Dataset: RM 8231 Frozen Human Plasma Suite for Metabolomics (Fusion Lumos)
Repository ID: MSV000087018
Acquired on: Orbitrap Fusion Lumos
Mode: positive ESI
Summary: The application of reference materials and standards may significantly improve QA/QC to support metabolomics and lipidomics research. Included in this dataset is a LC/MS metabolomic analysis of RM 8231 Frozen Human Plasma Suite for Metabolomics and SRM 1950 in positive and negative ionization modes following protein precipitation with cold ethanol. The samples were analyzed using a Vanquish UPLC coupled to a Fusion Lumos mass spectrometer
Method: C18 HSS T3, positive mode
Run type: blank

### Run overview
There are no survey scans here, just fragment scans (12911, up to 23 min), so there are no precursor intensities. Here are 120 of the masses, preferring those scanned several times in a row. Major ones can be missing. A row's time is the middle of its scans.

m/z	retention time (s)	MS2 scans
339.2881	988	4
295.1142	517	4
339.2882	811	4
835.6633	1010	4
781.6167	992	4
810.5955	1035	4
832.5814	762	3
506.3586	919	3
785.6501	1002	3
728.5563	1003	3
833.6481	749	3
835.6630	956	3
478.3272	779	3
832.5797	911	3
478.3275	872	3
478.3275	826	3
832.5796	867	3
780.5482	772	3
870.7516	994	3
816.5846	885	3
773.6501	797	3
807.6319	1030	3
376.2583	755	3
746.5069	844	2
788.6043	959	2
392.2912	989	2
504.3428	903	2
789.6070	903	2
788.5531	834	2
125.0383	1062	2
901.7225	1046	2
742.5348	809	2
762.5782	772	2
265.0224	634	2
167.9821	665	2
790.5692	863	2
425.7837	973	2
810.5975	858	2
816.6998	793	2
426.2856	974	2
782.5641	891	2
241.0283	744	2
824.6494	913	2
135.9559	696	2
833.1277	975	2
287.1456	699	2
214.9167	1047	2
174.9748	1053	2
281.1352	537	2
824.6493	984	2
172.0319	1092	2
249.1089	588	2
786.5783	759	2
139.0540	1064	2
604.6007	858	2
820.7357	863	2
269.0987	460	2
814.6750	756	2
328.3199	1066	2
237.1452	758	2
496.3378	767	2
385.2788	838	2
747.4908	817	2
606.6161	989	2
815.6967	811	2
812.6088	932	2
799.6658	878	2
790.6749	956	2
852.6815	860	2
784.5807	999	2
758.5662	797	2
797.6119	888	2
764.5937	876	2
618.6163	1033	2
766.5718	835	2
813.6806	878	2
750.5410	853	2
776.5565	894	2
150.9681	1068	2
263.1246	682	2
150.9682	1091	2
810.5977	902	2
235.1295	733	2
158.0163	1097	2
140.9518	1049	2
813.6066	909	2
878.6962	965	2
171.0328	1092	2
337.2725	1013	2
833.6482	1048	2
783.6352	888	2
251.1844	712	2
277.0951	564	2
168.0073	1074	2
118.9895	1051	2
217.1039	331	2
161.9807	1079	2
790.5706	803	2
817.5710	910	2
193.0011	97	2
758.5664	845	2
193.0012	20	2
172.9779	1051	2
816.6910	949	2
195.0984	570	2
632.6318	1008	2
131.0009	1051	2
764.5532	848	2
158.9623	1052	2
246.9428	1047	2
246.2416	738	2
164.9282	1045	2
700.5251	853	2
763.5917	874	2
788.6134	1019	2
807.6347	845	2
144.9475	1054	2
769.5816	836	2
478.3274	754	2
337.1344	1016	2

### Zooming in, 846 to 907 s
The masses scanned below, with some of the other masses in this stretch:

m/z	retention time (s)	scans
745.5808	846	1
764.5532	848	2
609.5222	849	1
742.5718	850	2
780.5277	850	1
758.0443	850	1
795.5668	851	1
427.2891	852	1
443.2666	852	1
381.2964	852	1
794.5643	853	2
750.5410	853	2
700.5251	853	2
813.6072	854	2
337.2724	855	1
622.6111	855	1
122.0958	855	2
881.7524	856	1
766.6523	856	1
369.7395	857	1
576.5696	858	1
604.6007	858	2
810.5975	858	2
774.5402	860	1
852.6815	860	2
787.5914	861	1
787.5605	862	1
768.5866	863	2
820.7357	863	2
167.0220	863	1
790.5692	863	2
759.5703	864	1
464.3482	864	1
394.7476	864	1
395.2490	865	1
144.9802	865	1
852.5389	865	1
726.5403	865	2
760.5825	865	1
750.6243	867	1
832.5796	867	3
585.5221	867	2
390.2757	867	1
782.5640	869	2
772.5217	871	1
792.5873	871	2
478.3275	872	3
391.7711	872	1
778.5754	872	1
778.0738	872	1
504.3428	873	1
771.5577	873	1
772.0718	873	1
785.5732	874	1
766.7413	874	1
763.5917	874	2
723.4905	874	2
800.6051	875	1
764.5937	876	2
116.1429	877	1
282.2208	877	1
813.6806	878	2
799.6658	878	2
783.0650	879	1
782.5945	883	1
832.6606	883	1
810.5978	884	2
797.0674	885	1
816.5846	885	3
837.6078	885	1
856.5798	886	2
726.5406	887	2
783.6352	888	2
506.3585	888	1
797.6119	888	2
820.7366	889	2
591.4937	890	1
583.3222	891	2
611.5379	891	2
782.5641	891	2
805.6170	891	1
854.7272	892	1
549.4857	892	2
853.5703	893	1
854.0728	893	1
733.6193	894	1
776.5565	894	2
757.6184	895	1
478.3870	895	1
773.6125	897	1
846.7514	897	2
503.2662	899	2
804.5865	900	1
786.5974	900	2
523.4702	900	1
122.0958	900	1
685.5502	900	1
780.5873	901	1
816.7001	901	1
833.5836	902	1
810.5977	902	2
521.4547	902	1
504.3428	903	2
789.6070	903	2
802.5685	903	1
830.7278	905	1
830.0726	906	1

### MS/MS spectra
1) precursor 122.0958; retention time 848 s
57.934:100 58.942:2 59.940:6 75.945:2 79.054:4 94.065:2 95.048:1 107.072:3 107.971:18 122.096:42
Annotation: Tentative composition C8H12N+. Much of the strong signal is not assigned to this ion.

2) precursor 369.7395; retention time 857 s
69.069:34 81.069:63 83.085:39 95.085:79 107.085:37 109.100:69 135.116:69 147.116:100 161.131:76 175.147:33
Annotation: Fragments with one fitting formula: 161.131 C12H17+, 147.116 C11H15+, 135.116 C10H15+, 109.100 C8H13+, 107.085 C8H11+, 95.085 C7H11+, 83.085 C6H11+, 81.069 C6H9+, 69.069 C5H9+. Formula: undetermined. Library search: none.

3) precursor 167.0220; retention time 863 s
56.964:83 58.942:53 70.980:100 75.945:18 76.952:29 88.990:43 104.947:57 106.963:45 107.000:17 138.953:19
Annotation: Reads as inorganic or metal-containing ion. Estimated probability 0.80.

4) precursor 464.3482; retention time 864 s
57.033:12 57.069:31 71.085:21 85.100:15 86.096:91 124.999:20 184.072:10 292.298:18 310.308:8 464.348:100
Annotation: Tentative composition C24H51NO5P+. Estimated probability 0.65. Class: Glycerophospholipids.
Assigned peaks: 57.033 = C3H5O+ | 57.069 = C4H9+ | 71.085 = C5H11+ | 85.100 = C6H13+ | 86.096 = C5H12N+ | 124.999 = C2H6O4P+ | 184.072 = C5H15NO4P+ | 292.298 = C20H38N+ | 310.308 = C20H40NO+ | 464.348 = C24H51NO5P+ (precursor)

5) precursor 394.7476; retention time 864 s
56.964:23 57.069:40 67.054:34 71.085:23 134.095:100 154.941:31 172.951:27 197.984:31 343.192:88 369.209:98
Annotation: Fragments with one fitting formula: 134.095 C9H12N+, 71.085 C5H11+, 67.054 C5H7+, 57.069 C4H9+. Formula: undetermined. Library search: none.

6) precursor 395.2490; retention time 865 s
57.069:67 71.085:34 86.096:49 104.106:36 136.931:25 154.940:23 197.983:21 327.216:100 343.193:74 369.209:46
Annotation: Fragments with one fitting formula: 104.106 C5H14NO+, 86.096 C5H12N+, 71.085 C5H11+, 57.069 C4H9+. Formula: undetermined. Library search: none.

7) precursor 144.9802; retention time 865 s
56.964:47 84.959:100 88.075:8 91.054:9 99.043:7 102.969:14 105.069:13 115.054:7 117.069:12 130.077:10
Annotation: Precursor loses C2H2O to 102.969, C2H4O2 to 84.959. Formula: undetermined. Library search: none.

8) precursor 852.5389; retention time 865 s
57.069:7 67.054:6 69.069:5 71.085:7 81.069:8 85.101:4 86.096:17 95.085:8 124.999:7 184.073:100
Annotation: Fragments with one fitting formula: 95.085 C7H11+, 86.096 C5H12N+, 81.069 C6H9+, 71.085 C5H11+, 67.054 C5H7+, 57.069 C4H9+. Formula: undetermined. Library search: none.

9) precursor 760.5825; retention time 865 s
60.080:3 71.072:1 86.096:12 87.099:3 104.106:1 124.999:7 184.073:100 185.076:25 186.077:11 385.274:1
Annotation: Fragments are those of a phosphatidylcholine. Mass fits PC 34:1, C42H82NO8P, as [M+H]+.
Assigned peaks: 86.096 = C5H12N+ | 124.999 = C2H6O4P+ | 184.073 = C5H15NO4P+

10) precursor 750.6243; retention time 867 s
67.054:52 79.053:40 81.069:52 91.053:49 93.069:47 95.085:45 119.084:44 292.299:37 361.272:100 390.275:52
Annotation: Fragments with one fitting formula: 119.084 C9H11+, 95.085 C7H11+, 93.069 C7H9+, 91.053 C7H7+, 81.069 C6H9+, 79.053 C6H7+, 67.054 C5H7+. Tentative formulas, best first: C45H84NO7+, score 0.32. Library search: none.

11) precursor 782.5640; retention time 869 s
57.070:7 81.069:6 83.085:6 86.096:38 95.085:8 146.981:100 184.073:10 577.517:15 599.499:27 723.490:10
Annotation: Comes out with scan 9, and the two masses fit one molecule, C42H82NO8P, as [M+H]+ there and [M+Na]+ here. [M+Na]+ of PC 34:1, C42H82NO8P. Estimated probability 0.93.
Assigned peaks: 57.070 = C4H9+ | 81.069 = C6H9+ | 83.085 = C6H11+ | 86.096 = C5H12N+ | 95.085 = C7H11+ | 146.981 = C2H5NaO4P+ | 723.490 = C39H73NaO8P+ (loss of C3H9N)

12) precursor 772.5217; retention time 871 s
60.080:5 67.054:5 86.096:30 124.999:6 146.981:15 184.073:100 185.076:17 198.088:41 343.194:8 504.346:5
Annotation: Tentative composition C43H76NNaO7P+. This ion alone may not settle the call. Estimated probability 0.70.
Assigned peaks: 60.080 = C3H10N+ | 67.054 = C5H7+ | 86.096 = C5H12N+ | 146.981 = C2H5NaO4P+

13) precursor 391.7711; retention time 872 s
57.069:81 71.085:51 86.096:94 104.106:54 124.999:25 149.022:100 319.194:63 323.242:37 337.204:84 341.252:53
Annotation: Fragments with one fitting formula: 104.106 C5H14NO+, 86.096 C5H12N+, 71.085 C5H11+, 57.069 C4H9+. Formula: undetermined. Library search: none.

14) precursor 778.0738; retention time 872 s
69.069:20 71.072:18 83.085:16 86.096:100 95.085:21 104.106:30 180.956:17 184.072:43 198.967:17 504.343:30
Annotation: Fragments with one fitting formula: 104.106 C5H14NO+, 95.085 C7H11+, 86.096 C5H12N+, 83.085 C6H11+, 69.069 C5H9+. Formula: undetermined. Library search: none.

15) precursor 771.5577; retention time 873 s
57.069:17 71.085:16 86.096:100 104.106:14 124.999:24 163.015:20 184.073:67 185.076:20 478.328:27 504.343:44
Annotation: Fragments with one fitting formula: 104.106 C5H14NO+, 86.096 C5H12N+, 71.085 C5H11+, 57.069 C4H9+. Formula: undetermined. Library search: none.

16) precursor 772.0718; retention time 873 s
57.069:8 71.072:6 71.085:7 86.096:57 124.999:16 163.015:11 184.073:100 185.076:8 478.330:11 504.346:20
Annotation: Fragments with one fitting formula: 86.096 C5H12N+, 71.085 C5H11+, 57.069 C4H9+. Formula: undetermined. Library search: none.

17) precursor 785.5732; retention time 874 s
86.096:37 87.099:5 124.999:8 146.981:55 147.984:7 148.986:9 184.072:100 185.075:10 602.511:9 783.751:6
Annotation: Fragments with one fitting formula: 86.096 C5H12N+. Formula: undetermined. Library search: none.

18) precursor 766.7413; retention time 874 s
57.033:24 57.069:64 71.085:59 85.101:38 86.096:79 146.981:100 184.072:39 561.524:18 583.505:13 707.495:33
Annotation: Fragments with one fitting formula: 86.096 C5H12N+, 85.101 C6H13+, 71.085 C5H11+, 57.069 C4H9+, 57.033 C3H5O+. Formula: undetermined. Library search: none.

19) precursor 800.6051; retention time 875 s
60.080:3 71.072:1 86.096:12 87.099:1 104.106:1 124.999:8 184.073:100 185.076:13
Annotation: Tentative composition C45H85NO8P+.

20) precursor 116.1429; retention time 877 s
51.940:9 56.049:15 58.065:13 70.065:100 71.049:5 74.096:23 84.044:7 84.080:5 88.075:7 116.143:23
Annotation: Tentative composition C7H18N+. Much of the strong signal is not assigned to this ion.

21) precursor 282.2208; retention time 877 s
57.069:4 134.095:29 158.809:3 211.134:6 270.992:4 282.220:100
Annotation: [M+H]+ of C20H27N, probably DBDPA, CC(C)(C)c1ccc(Nc2ccc(C(C)(C)C)cc2)cc1. Estimated probability 0.81. Class: Benzene and substituted derivatives.
Structure candidates for C20H27N [M+H]+, most likely first: DBDPA, CC(C)(C)c1ccc(Nc2ccc(C(C)(C)C)cc2)cc1, p=81% | not listed, p=19%
Assigned peaks: 57.069 = C4H9+ | 134.095 = C9H12N+ | 211.134 = C15H17N+• | 282.220 = C20H28N+ (precursor)

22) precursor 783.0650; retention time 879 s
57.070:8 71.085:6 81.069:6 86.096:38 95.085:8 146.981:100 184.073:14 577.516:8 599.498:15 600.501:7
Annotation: Fragments with one fitting formula: 95.085 C7H11+, 86.096 C5H12N+, 81.069 C6H9+, 71.085 C5H11+, 57.070 C4H9+. Formula: undetermined. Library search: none.

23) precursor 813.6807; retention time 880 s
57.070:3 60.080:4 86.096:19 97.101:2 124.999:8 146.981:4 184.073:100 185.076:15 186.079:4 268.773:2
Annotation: [M+H]+ of SM 42:2;O2, C47H93N2O6P. Estimated probability 0.98.
Assigned peaks: 86.096 = C5H12N+ | 124.999 = C2H6O4P+ | 184.073 = C5H15NO4P+

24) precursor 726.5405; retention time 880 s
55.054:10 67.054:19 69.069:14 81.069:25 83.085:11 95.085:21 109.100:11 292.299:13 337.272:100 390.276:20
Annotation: Likely formula C41H76NO7P ([M+H]+, ion C41H77NO7P+). Estimated probability 0.97. Class: Glycerophospholipids.
Assigned peaks: 55.054 = C4H7+ | 67.054 = C5H7+ | 69.069 = C5H9+ | 81.069 = C6H9+ | 83.085 = C6H11+ | 95.085 = C7H11+ | 109.100 = C8H13+ | 292.299 = C20H38N+ | 337.272 = C21H37O3+ | 390.276 = C27H36NO+

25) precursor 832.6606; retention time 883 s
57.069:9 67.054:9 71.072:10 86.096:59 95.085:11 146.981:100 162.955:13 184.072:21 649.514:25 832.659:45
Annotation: Tentative composition C48H91NNaO8+. This ion alone may not settle the call.

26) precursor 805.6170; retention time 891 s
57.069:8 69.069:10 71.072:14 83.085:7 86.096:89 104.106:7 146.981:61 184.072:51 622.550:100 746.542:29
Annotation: [M+Na]+ of SM 40:3;O2, C45H87N2O6P. Estimated probability 0.98.
Assigned peaks: 57.069 = C4H9+ | 69.069 = C5H9+ | 83.085 = C6H11+ | 86.096 = C5H12N+ | 104.106 = C5H14NO+ | 146.981 = C2H5NaO4P+ | 746.542 = C42H78NNaO6P+ (loss of C3H9N)

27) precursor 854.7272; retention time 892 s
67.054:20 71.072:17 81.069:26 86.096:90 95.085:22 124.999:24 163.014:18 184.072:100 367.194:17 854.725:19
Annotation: Fragments with one fitting formula: 95.085 C7H11+, 86.096 C5H12N+, 81.069 C6H9+, 67.054 C5H7+. Formula: undetermined. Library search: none.

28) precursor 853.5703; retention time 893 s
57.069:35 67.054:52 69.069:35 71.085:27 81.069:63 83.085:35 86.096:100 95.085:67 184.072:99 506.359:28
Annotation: Fragments with one fitting formula: 95.085 C7H11+, 86.096 C5H12N+, 83.085 C6H11+, 81.069 C6H9+, 71.085 C5H11+, 69.069 C5H9+, 67.054 C5H7+, 57.069 C4H9+. Formula: undetermined. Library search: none.

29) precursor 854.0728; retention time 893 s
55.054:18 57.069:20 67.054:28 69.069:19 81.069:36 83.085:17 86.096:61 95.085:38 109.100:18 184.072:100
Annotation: Fragments with one fitting formula: 109.100 C8H13+, 95.085 C7H11+, 86.096 C5H12N+, 83.085 C6H11+, 81.069 C6H9+, 69.069 C5H9+, 67.054 C5H7+, 57.069 C4H9+, 55.054 C4H7+. Formula: undetermined. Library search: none.

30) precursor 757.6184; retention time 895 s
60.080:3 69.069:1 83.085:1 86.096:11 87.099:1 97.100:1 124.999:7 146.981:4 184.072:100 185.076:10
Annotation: [M+H]+ of SM 38:2;O2, C43H85N2O6P. Estimated probability 0.97.
Assigned peaks: 86.096 = C5H12N+ | 124.999 = C2H6O4P+ | 184.072 = C5H15NO4P+

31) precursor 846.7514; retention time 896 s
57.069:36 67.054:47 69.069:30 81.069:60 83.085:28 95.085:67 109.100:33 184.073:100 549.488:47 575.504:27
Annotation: Fragments with one fitting formula: 109.100 C8H13+, 95.085 C7H11+, 83.085 C6H11+, 81.069 C6H9+, 69.069 C5H9+, 67.054 C5H7+, 57.069 C4H9+. Formula: undetermined. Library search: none.

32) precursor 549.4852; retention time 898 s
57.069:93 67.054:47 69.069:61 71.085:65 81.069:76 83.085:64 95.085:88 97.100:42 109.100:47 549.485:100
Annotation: The ion is C35H65O4+. Estimated probability 1.00. Class: Glycerolipids.
Assigned peaks: 57.069 = C4H9+ | 67.054 = C5H7+ | 69.069 = C5H9+ | 71.085 = C5H11+ | 81.069 = C6H9+ | 83.085 = C6H11+ | 95.085 = C7H11+ | 97.100 = C7H13+ | 109.100 = C8H13+ | 549.485 = C35H65O4+ (precursor)

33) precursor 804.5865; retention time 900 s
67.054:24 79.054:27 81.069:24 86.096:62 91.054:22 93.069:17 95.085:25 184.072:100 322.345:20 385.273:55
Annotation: The ion is C47H83NO7P+. Estimated probability 0.99. Class: Glycerophospholipids.
Assigned peaks: 67.054 = C5H7+ | 79.054 = C6H7+ | 81.069 = C6H9+ | 86.096 = C5H12N+ | 91.054 = C7H7+ | 93.069 = C7H9+ | 95.085 = C7H11+ | 184.072 = C5H15NO4P+ | 322.345 = C22H44N+ | 385.273 = C28H35N+•

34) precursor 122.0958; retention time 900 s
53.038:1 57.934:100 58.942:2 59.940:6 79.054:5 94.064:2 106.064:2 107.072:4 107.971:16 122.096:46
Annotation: Tentative composition C8H12N+. Much of the strong signal is not assigned to this ion.

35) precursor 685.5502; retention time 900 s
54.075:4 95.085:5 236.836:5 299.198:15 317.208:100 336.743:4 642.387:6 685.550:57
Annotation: Tentative formulas, best first: C40H78O6P+, score 0.68; C42H73N2O5+, score 0.09. If right, neutral C40H77O6P, [M+H]+. If C40H78O6P+: assigned ions: 317.208 C20H29O3+, 299.198 C20H27O2+, 95.085 C7H11+. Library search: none.

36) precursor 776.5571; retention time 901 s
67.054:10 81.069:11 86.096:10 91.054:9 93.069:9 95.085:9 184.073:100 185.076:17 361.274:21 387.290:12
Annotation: The ion is C45H79NO7P+. Estimated probability 0.98. Class: Glycerophospholipids.
Assigned peaks: 67.054 = C5H7+ | 81.069 = C6H9+ | 86.096 = C5H12N+ | 91.054 = C7H7+ | 93.069 = C7H9+ | 95.085 = C7H11+ | 184.073 = C5H15NO4P+ | 361.274 = C26H35N+• | 387.290 = C28H37N+•

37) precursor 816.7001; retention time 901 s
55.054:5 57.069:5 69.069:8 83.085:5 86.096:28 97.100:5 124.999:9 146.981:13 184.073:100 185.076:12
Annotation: A weak lead: SM 42:1;O2, C47H95N2O6P, [M+H]+. What was isolated is the M+1 isotope of that ion. Estimated probability 0.69.

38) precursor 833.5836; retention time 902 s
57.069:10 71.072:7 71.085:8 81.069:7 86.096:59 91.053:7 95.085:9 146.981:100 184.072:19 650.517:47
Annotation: Tentative composition C48H83NO8P+. What was isolated is the M+1 isotope of that ion.

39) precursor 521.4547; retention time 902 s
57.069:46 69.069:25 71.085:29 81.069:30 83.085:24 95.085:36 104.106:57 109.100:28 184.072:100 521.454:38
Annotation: Fragments with one fitting formula: 109.100 C8H13+, 104.106 C5H14NO+, 95.085 C7H11+, 83.085 C6H11+, 81.069 C6H9+, 71.085 C5H11+, 69.069 C5H9+, 57.069 C4H9+. Formula: undetermined. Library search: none.

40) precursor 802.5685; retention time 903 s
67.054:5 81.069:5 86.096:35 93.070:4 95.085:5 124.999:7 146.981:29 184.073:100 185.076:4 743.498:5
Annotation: The ion is C45H82NNaO7P+. Estimated probability 0.95. Class: Glycerophospholipids. This ion alone may not settle the call.
Assigned peaks: 67.054 = C5H7+ | 81.069 = C6H9+ | 86.096 = C5H12N+ | 93.070 = C7H9+ | 95.085 = C7H11+ | 146.981 = C2H5NaO4P+

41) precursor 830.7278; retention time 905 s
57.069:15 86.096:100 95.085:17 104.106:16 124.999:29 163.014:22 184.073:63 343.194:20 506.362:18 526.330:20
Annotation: Fragments with one fitting formula: 104.106 C5H14NO+, 95.085 C7H11+, 86.096 C5H12N+, 57.069 C4H9+. Formula: undetermined. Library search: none.

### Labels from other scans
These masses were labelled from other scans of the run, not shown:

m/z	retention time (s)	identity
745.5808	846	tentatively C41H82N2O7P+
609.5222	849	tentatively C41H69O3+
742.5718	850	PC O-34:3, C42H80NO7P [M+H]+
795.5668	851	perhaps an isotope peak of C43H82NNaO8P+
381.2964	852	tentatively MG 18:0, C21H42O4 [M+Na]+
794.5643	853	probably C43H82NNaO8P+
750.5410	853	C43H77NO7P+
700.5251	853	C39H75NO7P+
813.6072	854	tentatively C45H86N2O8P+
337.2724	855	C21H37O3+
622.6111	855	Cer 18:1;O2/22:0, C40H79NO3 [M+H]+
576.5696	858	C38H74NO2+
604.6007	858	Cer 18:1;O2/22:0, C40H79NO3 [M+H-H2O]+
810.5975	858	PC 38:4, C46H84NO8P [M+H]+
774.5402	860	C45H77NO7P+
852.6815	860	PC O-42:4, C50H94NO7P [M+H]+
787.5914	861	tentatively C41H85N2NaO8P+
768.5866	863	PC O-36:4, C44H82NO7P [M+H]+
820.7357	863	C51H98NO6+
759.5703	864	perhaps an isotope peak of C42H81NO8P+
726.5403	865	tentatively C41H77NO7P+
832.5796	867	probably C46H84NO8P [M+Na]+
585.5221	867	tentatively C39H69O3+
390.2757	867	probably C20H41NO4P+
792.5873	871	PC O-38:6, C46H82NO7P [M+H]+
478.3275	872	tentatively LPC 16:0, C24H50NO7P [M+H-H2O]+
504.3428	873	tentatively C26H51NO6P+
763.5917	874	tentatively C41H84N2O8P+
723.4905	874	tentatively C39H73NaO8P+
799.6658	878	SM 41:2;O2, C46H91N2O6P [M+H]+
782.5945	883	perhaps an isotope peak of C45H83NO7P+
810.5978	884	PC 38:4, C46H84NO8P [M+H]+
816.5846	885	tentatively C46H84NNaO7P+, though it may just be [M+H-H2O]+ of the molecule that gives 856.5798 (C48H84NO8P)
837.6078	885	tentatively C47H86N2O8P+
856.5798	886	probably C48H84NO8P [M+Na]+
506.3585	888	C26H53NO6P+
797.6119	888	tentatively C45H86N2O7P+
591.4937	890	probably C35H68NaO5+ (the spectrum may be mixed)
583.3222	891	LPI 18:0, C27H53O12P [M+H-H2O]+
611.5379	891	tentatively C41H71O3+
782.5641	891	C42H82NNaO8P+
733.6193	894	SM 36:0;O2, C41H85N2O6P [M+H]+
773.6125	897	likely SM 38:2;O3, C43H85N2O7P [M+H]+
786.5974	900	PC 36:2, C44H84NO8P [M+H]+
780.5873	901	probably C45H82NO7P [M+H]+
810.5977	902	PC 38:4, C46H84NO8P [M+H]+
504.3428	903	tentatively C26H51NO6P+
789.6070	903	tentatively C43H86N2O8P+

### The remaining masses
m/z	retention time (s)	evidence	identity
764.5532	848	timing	probably [M+Na]+ of the molecule that gives 742.5718 (PC O-34:3)
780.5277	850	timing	probably [M+K]+ of the molecule that gives 742.5718 (PC O-34:3)
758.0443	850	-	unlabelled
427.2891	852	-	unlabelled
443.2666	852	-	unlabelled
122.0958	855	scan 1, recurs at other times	tentatively C8H12N+ (the spectrum may be mixed) (perhaps background, or a peak's tail)
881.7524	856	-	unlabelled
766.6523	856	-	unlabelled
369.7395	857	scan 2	unlabelled
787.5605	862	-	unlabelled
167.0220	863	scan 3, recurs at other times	probably an inorganic or metal-containing ion (perhaps background, or a peak's tail)
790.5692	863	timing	probably [M+Na]+ of the molecule that gives 768.5866 (PC O-36:4)
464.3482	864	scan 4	tentatively C24H51NO5P+
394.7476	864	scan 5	unlabelled
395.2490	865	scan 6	unlabelled
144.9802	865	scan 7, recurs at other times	unlabelled (perhaps background, or a peak's tail)
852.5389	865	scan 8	unlabelled
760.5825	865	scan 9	PC 34:1, C42H82NO8P [M+H]+
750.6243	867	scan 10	unlabelled
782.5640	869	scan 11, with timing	probably [M+Na]+ of the molecule that gives 760.5825 (PC 34:1)
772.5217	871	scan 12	tentatively C43H76NNaO7P+
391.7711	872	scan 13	unlabelled
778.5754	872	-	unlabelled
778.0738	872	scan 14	unlabelled
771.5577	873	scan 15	unlabelled
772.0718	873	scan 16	unlabelled
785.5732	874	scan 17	unlabelled
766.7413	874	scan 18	unlabelled
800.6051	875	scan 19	perhaps an isotope peak of C45H85NO8P+
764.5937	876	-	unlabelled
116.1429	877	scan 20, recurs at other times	tentatively C7H18N+ (the spectrum may be mixed) (perhaps background, or a peak's tail)
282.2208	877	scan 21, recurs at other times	likely DBDPA, C20H27N [M+H]+, usually a lab contaminant (perhaps background, or a peak's tail)
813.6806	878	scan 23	SM 42:2;O2, C47H93N2O6P [M+H]+
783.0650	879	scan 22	unlabelled
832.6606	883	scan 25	tentatively C48H91NNaO8+
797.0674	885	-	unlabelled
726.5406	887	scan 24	probably C41H76NO7P [M+H]+
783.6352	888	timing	probably [M+H]+ of the molecule that gives 805.6170 (SM 40:3;O2)
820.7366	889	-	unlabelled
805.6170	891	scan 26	SM 40:3;O2, C45H87N2O6P [M+Na]+
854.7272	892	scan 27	unlabelled
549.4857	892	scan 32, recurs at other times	C35H65O4+ (perhaps background, or a peak's tail)
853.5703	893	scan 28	unlabelled
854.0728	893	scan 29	unlabelled
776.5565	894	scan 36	C45H79NO7P+
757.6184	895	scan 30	SM 38:2;O2, C43H85N2O6P [M+H]+
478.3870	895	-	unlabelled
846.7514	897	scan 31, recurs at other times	unlabelled (perhaps background, or a peak's tail)
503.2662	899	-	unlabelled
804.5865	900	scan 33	C47H83NO7P+
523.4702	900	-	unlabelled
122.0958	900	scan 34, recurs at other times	tentatively C8H12N+ (the spectrum may be mixed) (perhaps background, or a peak's tail)
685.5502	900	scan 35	unlabelled
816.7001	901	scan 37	perhaps an isotope peak of C47H96N2O6P+
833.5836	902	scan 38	perhaps an isotope peak of C48H83NO8P+
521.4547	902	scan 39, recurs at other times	unlabelled (perhaps background, or a peak's tail)
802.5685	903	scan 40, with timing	probably [M+Na]+ of the molecule that gives 780.5873 (C45H82NO7P)
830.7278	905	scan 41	unlabelled
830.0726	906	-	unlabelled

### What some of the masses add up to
- At 850 s, 3 masses probably come from one molecule, PC O-34:3 (C42H80NO7P): 742.5718 [M+H]+, 764.5532 [M+Na]+ and 780.5277 [M+K]+.
- At 863 s, 2 masses probably come from one molecule, PC O-36:4 (C44H82NO7P): 768.5866 [M+H]+ and 790.5692 [M+Na]+.
- At 865 s, 2 masses probably come from one molecule, PC 34:1 (C42H82NO8P): 760.5825 [M+H]+ and 782.5640 [M+Na]+.
- At 891 s, 2 masses probably come from one molecule, SM 40:3;O2 (C45H87N2O6P): 805.6170 [M+Na]+ and 783.6352 [M+H]+.
- At 901 s, 2 masses probably come from one molecule, C45H82NO7P: 780.5873 [M+H]+ and 802.5685 [M+Na]+.